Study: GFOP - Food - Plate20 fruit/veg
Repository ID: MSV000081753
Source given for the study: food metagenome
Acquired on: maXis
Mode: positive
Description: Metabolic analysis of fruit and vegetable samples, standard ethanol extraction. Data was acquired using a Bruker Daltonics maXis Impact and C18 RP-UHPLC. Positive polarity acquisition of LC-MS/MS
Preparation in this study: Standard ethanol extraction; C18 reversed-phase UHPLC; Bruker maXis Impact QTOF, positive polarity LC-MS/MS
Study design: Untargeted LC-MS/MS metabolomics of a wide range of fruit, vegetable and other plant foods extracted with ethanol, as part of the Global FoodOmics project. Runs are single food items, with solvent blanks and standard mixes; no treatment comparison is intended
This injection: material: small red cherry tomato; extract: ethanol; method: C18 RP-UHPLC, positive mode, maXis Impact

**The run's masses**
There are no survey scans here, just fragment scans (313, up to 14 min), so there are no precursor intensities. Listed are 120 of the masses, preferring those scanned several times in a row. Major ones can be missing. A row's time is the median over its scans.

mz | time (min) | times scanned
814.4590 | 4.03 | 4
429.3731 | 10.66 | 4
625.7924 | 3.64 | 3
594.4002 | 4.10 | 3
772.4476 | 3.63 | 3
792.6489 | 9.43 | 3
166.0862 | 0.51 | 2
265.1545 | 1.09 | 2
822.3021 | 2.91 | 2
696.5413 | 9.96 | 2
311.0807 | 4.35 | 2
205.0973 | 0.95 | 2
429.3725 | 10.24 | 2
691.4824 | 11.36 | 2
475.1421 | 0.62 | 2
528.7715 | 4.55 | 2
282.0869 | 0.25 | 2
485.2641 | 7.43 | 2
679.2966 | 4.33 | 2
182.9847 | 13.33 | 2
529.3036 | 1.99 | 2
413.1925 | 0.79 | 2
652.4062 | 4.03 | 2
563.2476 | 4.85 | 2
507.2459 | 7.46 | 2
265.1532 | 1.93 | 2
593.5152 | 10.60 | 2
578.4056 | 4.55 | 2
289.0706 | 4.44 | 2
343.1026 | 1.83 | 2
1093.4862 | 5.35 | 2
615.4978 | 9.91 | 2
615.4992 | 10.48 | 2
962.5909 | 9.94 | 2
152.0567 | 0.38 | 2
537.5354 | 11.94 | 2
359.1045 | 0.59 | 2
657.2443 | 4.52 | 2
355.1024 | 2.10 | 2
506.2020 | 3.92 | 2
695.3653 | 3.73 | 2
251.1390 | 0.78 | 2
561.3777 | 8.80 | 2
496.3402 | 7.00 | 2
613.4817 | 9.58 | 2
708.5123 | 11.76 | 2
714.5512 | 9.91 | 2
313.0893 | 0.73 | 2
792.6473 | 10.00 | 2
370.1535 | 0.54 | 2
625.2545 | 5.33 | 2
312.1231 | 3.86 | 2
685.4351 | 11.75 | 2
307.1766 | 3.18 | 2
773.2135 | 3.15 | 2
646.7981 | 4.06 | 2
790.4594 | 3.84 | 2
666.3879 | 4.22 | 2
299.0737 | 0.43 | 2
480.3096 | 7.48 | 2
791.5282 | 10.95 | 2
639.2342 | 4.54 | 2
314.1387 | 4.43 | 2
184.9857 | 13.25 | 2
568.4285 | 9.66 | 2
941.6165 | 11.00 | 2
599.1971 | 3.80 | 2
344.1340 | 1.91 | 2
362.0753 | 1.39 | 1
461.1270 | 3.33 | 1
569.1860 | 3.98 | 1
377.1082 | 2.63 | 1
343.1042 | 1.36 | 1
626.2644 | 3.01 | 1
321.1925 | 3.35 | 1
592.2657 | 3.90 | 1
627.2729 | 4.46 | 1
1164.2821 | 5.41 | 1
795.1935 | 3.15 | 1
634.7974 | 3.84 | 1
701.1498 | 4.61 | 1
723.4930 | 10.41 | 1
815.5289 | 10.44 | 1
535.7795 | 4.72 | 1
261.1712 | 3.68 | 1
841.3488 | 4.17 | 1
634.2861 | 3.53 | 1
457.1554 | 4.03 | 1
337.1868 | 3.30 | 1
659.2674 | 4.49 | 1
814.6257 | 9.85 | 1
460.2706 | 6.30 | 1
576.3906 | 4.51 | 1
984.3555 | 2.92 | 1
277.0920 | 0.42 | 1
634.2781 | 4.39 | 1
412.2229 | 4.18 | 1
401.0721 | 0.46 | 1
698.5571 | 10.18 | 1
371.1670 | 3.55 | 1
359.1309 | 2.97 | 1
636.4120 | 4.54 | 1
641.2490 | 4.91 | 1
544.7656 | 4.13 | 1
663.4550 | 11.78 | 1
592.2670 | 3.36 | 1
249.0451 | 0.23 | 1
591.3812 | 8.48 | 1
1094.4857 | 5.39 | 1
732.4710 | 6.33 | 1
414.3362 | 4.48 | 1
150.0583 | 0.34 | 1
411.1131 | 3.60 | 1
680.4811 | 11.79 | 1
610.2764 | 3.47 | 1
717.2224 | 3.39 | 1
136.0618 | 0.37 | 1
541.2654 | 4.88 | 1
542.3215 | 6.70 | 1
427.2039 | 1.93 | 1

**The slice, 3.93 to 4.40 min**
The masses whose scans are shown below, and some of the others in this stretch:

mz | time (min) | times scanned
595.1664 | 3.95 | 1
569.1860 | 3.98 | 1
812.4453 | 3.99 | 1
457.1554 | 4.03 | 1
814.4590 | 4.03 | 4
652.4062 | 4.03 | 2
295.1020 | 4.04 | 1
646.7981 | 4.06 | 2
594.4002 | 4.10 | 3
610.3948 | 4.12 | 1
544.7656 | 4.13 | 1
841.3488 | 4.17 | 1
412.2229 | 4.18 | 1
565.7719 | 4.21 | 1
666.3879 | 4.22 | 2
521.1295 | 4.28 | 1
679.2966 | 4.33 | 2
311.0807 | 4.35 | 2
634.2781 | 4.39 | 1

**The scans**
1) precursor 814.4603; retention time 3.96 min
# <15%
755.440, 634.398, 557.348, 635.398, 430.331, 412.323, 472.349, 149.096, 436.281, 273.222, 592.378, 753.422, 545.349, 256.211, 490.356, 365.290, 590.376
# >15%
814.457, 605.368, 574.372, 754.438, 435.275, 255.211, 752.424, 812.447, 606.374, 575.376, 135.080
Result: Neutral losses: C2H4O2 to 754.438, C6H12O6 to 634.398, C12H20O10 to 490.356. Small ions: 149.096 C10H13O+, 135.080 C9H11O+.

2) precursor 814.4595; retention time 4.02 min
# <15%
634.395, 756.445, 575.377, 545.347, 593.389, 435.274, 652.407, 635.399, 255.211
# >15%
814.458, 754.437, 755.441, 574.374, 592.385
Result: Neutral losses: C2H4O2 to 754.437, C6H12O6 to 634.395.

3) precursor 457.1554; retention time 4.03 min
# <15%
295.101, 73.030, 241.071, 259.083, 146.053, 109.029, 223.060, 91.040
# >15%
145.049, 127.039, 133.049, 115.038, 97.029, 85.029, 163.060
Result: Composition C17H29O14+; not identified further. Estimated probability 0.97.
Assigned peaks: 295.101 C11H19O9+ | 241.071 C11H13O6+ | 223.060 C11H11O5+ | 163.060 C6H11O5+ | 145.049 C6H9O4+ | 133.049 C5H9O4+ | 127.039 C6H7O3+ | 115.038 C5H7O3+ | 109.029 C6H5O2+ | 97.029 C5H5O2+ | 85.029 C4H5O2+

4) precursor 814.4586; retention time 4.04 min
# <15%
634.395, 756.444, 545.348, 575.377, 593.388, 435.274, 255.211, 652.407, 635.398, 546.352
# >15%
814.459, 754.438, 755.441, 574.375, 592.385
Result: Neutral losses: C2H4O2 to 754.438, C6H12O6 to 634.395.

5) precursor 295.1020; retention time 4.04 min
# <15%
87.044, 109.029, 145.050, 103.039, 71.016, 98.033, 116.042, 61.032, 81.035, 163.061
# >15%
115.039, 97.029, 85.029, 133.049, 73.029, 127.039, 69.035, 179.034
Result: Composition C11H19O9+; not identified further. Estimated probability 1.00.
Assigned peaks: 179.034 C9H7O4+ | 145.050 C6H9O4+ | 133.049 C5H9O4+ | 127.039 C6H7O3+ | 115.039 C5H7O3+ | 103.039 C4H7O3+ | 97.029 C5H5O2+ | 87.044 C4H7O2+ | 85.029 C4H5O2+ | 73.029 C3H5O2+

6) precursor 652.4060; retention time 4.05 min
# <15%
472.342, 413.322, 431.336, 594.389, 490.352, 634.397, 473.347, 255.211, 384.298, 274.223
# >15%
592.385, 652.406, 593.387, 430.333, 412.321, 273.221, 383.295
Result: Ion C35H58NO10+, likely [M+H]+ of C35H57NO10; structure open. Estimated probability 0.95.
Assigned peaks: 652.406 C35H58NO10+ precursor | 634.397 C35H56NO9+ | 592.385 C33H54NO8+ | 490.352 C29H48NO5+ | 472.342 C29H46NO4+ | 430.333 C27H44NO3+ | 412.321 C27H42NO2+ | 383.295 C26H39O2+ | 273.221 C19H29O+ | 255.211 C19H27+
Ranked candidates for C35H57NO10 [M+H]+: CC(=O)OC1CC(CO)CNC12OC1CC3C4CCC5CC(OC6OC(CO)C(O)C(O)C6O)CCC5(C)C4CCC3(C)C1C2C (in silico), p=15% | not listed, p=85%

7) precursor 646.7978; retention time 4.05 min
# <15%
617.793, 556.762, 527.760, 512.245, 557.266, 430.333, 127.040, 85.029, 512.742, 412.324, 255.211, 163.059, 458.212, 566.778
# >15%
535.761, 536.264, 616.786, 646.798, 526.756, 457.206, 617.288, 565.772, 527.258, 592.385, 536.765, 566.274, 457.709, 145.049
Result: Neutral losses: CH2O to 616.786. Small ions: 85.029 C4H5O2+.

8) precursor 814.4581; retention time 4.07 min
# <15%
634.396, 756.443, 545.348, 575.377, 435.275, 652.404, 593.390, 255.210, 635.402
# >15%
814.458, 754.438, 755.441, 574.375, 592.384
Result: Neutral losses: C2H4O2 to 754.438, C6H12O6 to 634.396.

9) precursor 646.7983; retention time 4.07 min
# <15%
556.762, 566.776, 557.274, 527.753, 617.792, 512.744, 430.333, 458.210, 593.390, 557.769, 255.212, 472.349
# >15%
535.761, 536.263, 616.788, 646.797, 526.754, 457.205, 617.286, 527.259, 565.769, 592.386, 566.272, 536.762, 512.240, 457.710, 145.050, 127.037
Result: Neutral losses: CH2O to 616.788. Small ions: 145.050 C6H9O4+.

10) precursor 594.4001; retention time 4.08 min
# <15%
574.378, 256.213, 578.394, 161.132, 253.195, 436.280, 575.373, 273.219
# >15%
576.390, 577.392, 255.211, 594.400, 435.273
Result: Ion C33H56NO8+, likely [M+H]+ of C33H55NO8; structure open. Estimated probability 0.93. Likely class: Steroids and steroid derivatives.
Assigned peaks: 594.400 C33H56NO8+ precursor | 576.390 C33H54NO7+ | 435.273 C25H39O6+ | 255.211 C19H27+ | 253.195 C19H25+ | 161.132 C12H17+
Ranked candidates for C33H55NO8 [M+H]+: CC1CNC2(OC3CC4C5CCC6CC(OC7OC(CO)C(O)C(O)C7O)CCC6(C)C5CCC4(C)C3C2C)C(O)C1 (in silico), p=18% | not listed, p=82%

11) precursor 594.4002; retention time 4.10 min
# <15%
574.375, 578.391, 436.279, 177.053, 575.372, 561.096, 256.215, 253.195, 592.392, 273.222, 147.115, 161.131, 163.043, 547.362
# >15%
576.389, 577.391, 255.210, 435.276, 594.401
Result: Ion C33H56NO8+, likely [M+H]+ of C33H55NO8; structure open. Estimated probability 0.86. Likely class: Steroids and steroid derivatives. This scan alone may not settle the call.
Assigned peaks: 594.401 C33H56NO8+ precursor | 576.389 C33H54NO7+ | 547.362 C32H51O7+ | 273.222 C19H29O+ | 255.210 C19H27+ | 253.195 C19H25+

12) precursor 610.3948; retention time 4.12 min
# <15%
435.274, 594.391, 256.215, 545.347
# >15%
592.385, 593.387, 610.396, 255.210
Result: Ion C33H56NO9+, likely [M+H]+ of C33H55NO9; structure open. Estimated probability 0.95. Likely class: Steroids and steroid derivatives.
Assigned peaks: 592.385 C33H54NO8+ | 545.347 C32H49O7+ | 435.274 C25H39O6+ | 255.210 C19H27+
Ranked candidates for C33H55NO9 [M+H]+: CC1C2C(CC3C4CCC5CC(OC6OC(CO)C(O)C(O)C6O)CCC5(C)C4CCC32C)OC12NCC(CO)CC2O (in silico), p=18% | not listed, p=82%

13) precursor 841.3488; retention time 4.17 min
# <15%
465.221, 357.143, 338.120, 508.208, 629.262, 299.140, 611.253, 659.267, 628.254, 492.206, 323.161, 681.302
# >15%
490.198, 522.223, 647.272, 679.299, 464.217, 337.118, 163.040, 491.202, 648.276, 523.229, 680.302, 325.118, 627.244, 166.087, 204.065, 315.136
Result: Ion C41H53N4O15+, likely [M+H]+ of C41H52N4O15; structure open. Estimated probability 0.71.
Assigned peaks: 628.254 C36H38NO9+ | 627.244 C33H39O12+ | 523.229 C25H35N2O10+ | 522.223 C28H32N3O7+ | 508.208 C27H30N3O7+ | 464.217 C26H30N3O5+ | 357.143 C19H21N2O5+ | 337.118 C19H17N2O4+ | 325.118 C18H17N2O4+ | 323.161 C16H23N2O5+ | 315.136 C20H17N3O+• | 204.065 C11H10NO3+ | 166.087 C9H12NO2+ | 163.040 C9H7O3+
Ranked candidates for C41H52N4O15 [M+H]+: COC(=O)C1C(=O)c2c([nH]c(Cc3[nH]c(C=O)c(C)c3CCOC3OC(CO)C(O)C(O)C3O)c2C)C1c1[nH]c(CC2NC(=O)C(C(O)CO)=C2C)c(C)c1CCC(=O)O, p=28% | not listed, p=72%

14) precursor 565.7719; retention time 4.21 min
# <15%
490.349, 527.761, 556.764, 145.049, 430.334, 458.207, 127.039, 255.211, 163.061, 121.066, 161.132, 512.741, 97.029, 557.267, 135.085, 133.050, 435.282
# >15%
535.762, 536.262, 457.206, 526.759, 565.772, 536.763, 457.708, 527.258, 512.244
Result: Neutral losses: CH2O to 535.762. Small ions: 161.132 C12H17+, 127.039 C6H7O3+, 97.029 C5H5O2+.

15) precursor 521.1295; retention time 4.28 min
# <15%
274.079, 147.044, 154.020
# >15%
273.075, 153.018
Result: Composition C24H25O13+; not identified further. Estimated probability 1.00. Likely class: Flavonoids.
Assigned peaks: 273.075 C15H13O5+ | 153.018 C7H5O4+ | 147.044 C9H7O2+

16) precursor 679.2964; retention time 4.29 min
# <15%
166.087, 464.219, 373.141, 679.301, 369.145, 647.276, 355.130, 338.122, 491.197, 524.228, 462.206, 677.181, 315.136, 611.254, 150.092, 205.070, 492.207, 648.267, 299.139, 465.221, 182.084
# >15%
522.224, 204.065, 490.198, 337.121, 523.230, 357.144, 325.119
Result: Tentatively Hv-NCC-1, COC(=O)C1C(=O)c2c([nH]c(Cc3[nH]c(C=O)c(C)c3CCO)c2C)C1c1[nH]c(CC2NC(=O)C(C(O)CO)=C2C)c(C)c1CCC(=O)O (C35H42N4O10, [M+H]+). Estimated probability 0.65. Likely class: Tetrapyrroles and derivatives.
Assigned peaks: 679.301 C35H43N4O10+ precursor | 522.224 C28H32N3O7+ | 373.141 C22H19N3O3+• | 369.145 C20H21N2O5+ | 357.144 C19H21N2O5+ | 355.130 C19H19N2O5+ | 337.121 C22H15N3O+• | 325.119 C18H17N2O4+ | 299.139 C17H19N2O3+ | 204.065 C11H10NO3+ | 166.087 C9H12NO2+ | 150.092 C9H12NO+
Ranked candidates for C35H42N4O10 [M+H]+: Hv-NCC-1, COC(=O)C1C(=O)c2c([nH]c(Cc3[nH]c(C=O)c(C)c3CCO)c2C)C1c1[nH]c(CC2NC(=O)C(C(O)CO)=C2C)c(C)c1CCC(=O)O, p=65% | not listed, p=35%

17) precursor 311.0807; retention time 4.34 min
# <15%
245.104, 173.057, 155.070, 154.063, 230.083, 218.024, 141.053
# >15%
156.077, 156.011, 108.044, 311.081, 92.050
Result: Likely Sulfadimethoxine, COc1cc(NS(=O)(=O)c2ccc(N)cc2)nc(OC)n1 (C12H14N4O4S, [M+H]+). Estimated probability 0.79. Likely class: Benzene and substituted derivatives.
Assigned peaks: 311.081 C12H15N4O4S+ precursor | 218.024 C6H8N3O4S+ (piece *S(=O)(=O)Nc1cc(OC)nc(OC)n1) | 156.077 C6H10N3O2+ (piece *Nc1cc(OC)nc(OC)n1) | 156.011 C6H6NO2S+ (piece *S(=O)(=O)c1ccc(N)cc1) | 155.070 C8H11O3+ | 108.044 C6H6NO+ | 92.050 C6H6N+ (piece *c1ccc(N)cc1)
Ranked candidates for C12H14N4O4S [M+H]+: Sulfadimethoxine, COc1cc(NS(=O)(=O)c2ccc(N)cc2)nc(OC)n1, p=79% | sulphamoprine, COc1cc(OC)nc(NS(=O)(=O)c2ccc(N)cc2)n1, p=9% | Sulfadoxine, COc1ncnc(NS(=O)(=O)c2ccc(N)cc2)c1OC, p=5% | not listed, p=7%

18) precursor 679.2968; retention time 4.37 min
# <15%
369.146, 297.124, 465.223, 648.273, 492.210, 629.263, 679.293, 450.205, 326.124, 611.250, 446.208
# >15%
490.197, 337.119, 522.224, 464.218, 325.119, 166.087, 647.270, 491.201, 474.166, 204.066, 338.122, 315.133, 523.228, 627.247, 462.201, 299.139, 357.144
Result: Tentatively Hv-NCC-1, COC(=O)C1C(=O)c2c([nH]c(Cc3[nH]c(C=O)c(C)c3CCO)c2C)C1c1[nH]c(CC2NC(=O)C(C(O)CO)=C2C)c(C)c1CCC(=O)O (C35H42N4O10, [M+H]+). Estimated probability 0.69. Likely class: Tetrapyrroles and derivatives.
Assigned peaks: 679.293 C35H43N4O10+ precursor | 647.270 C34H39N4O9+ | 611.250 C34H35N4O7+ | 492.210 C24H32N2O9+• | 490.197 C27H28N3O6+ | 474.166 C26H24N3O6+ | 464.218 C26H30N3O5+ | 462.201 C26H28N3O5+ | 450.205 C30H28NO3+ | 369.146 C23H19N3O2+• | 357.144 C19H21N2O5+ | 337.119 C19H17N2O4+ | 325.119 C18H17N2O4+ | 315.133 C17H19N2O4+ | 299.139 C17H19N2O3+ | 297.124 C17H17N2O3+ | 204.066 C11H10NO3+ | 166.087 C9H12NO2+
Ranked candidates for C35H42N4O10 [M+H]+: Hv-NCC-1, COC(=O)C1C(=O)c2c([nH]c(Cc3[nH]c(C=O)c(C)c3CCO)c2C)C1c1[nH]c(CC2NC(=O)C(C(O)CO)=C2C)c(C)c1CCC(=O)O, p=69% | not listed, p=31%

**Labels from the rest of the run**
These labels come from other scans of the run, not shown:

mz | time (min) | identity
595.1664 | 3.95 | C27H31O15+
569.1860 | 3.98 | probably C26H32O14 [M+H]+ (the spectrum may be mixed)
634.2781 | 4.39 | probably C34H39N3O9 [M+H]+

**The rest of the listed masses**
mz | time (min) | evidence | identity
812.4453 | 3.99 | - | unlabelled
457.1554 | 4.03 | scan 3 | C17H29O14+
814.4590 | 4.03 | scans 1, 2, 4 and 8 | unlabelled
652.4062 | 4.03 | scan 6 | probably C35H57NO10 [M+H]+
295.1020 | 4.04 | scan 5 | C11H19O9+
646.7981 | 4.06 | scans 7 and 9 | unlabelled
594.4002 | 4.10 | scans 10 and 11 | probably C33H55NO8 [M+H]+
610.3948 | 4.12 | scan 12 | probably C33H55NO9 [M+H]+
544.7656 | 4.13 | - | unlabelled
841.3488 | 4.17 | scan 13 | probably C41H52N4O15 [M+H]+
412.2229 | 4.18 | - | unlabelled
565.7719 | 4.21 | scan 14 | unlabelled
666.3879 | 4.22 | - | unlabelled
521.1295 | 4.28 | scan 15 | C24H25O13+
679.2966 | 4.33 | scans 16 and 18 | tentatively Hv-NCC-1, C35H42N4O10 [M+H]+
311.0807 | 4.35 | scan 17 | likely Sulfadimethoxine, C12H14N4O4S [M+H]+, often an added standard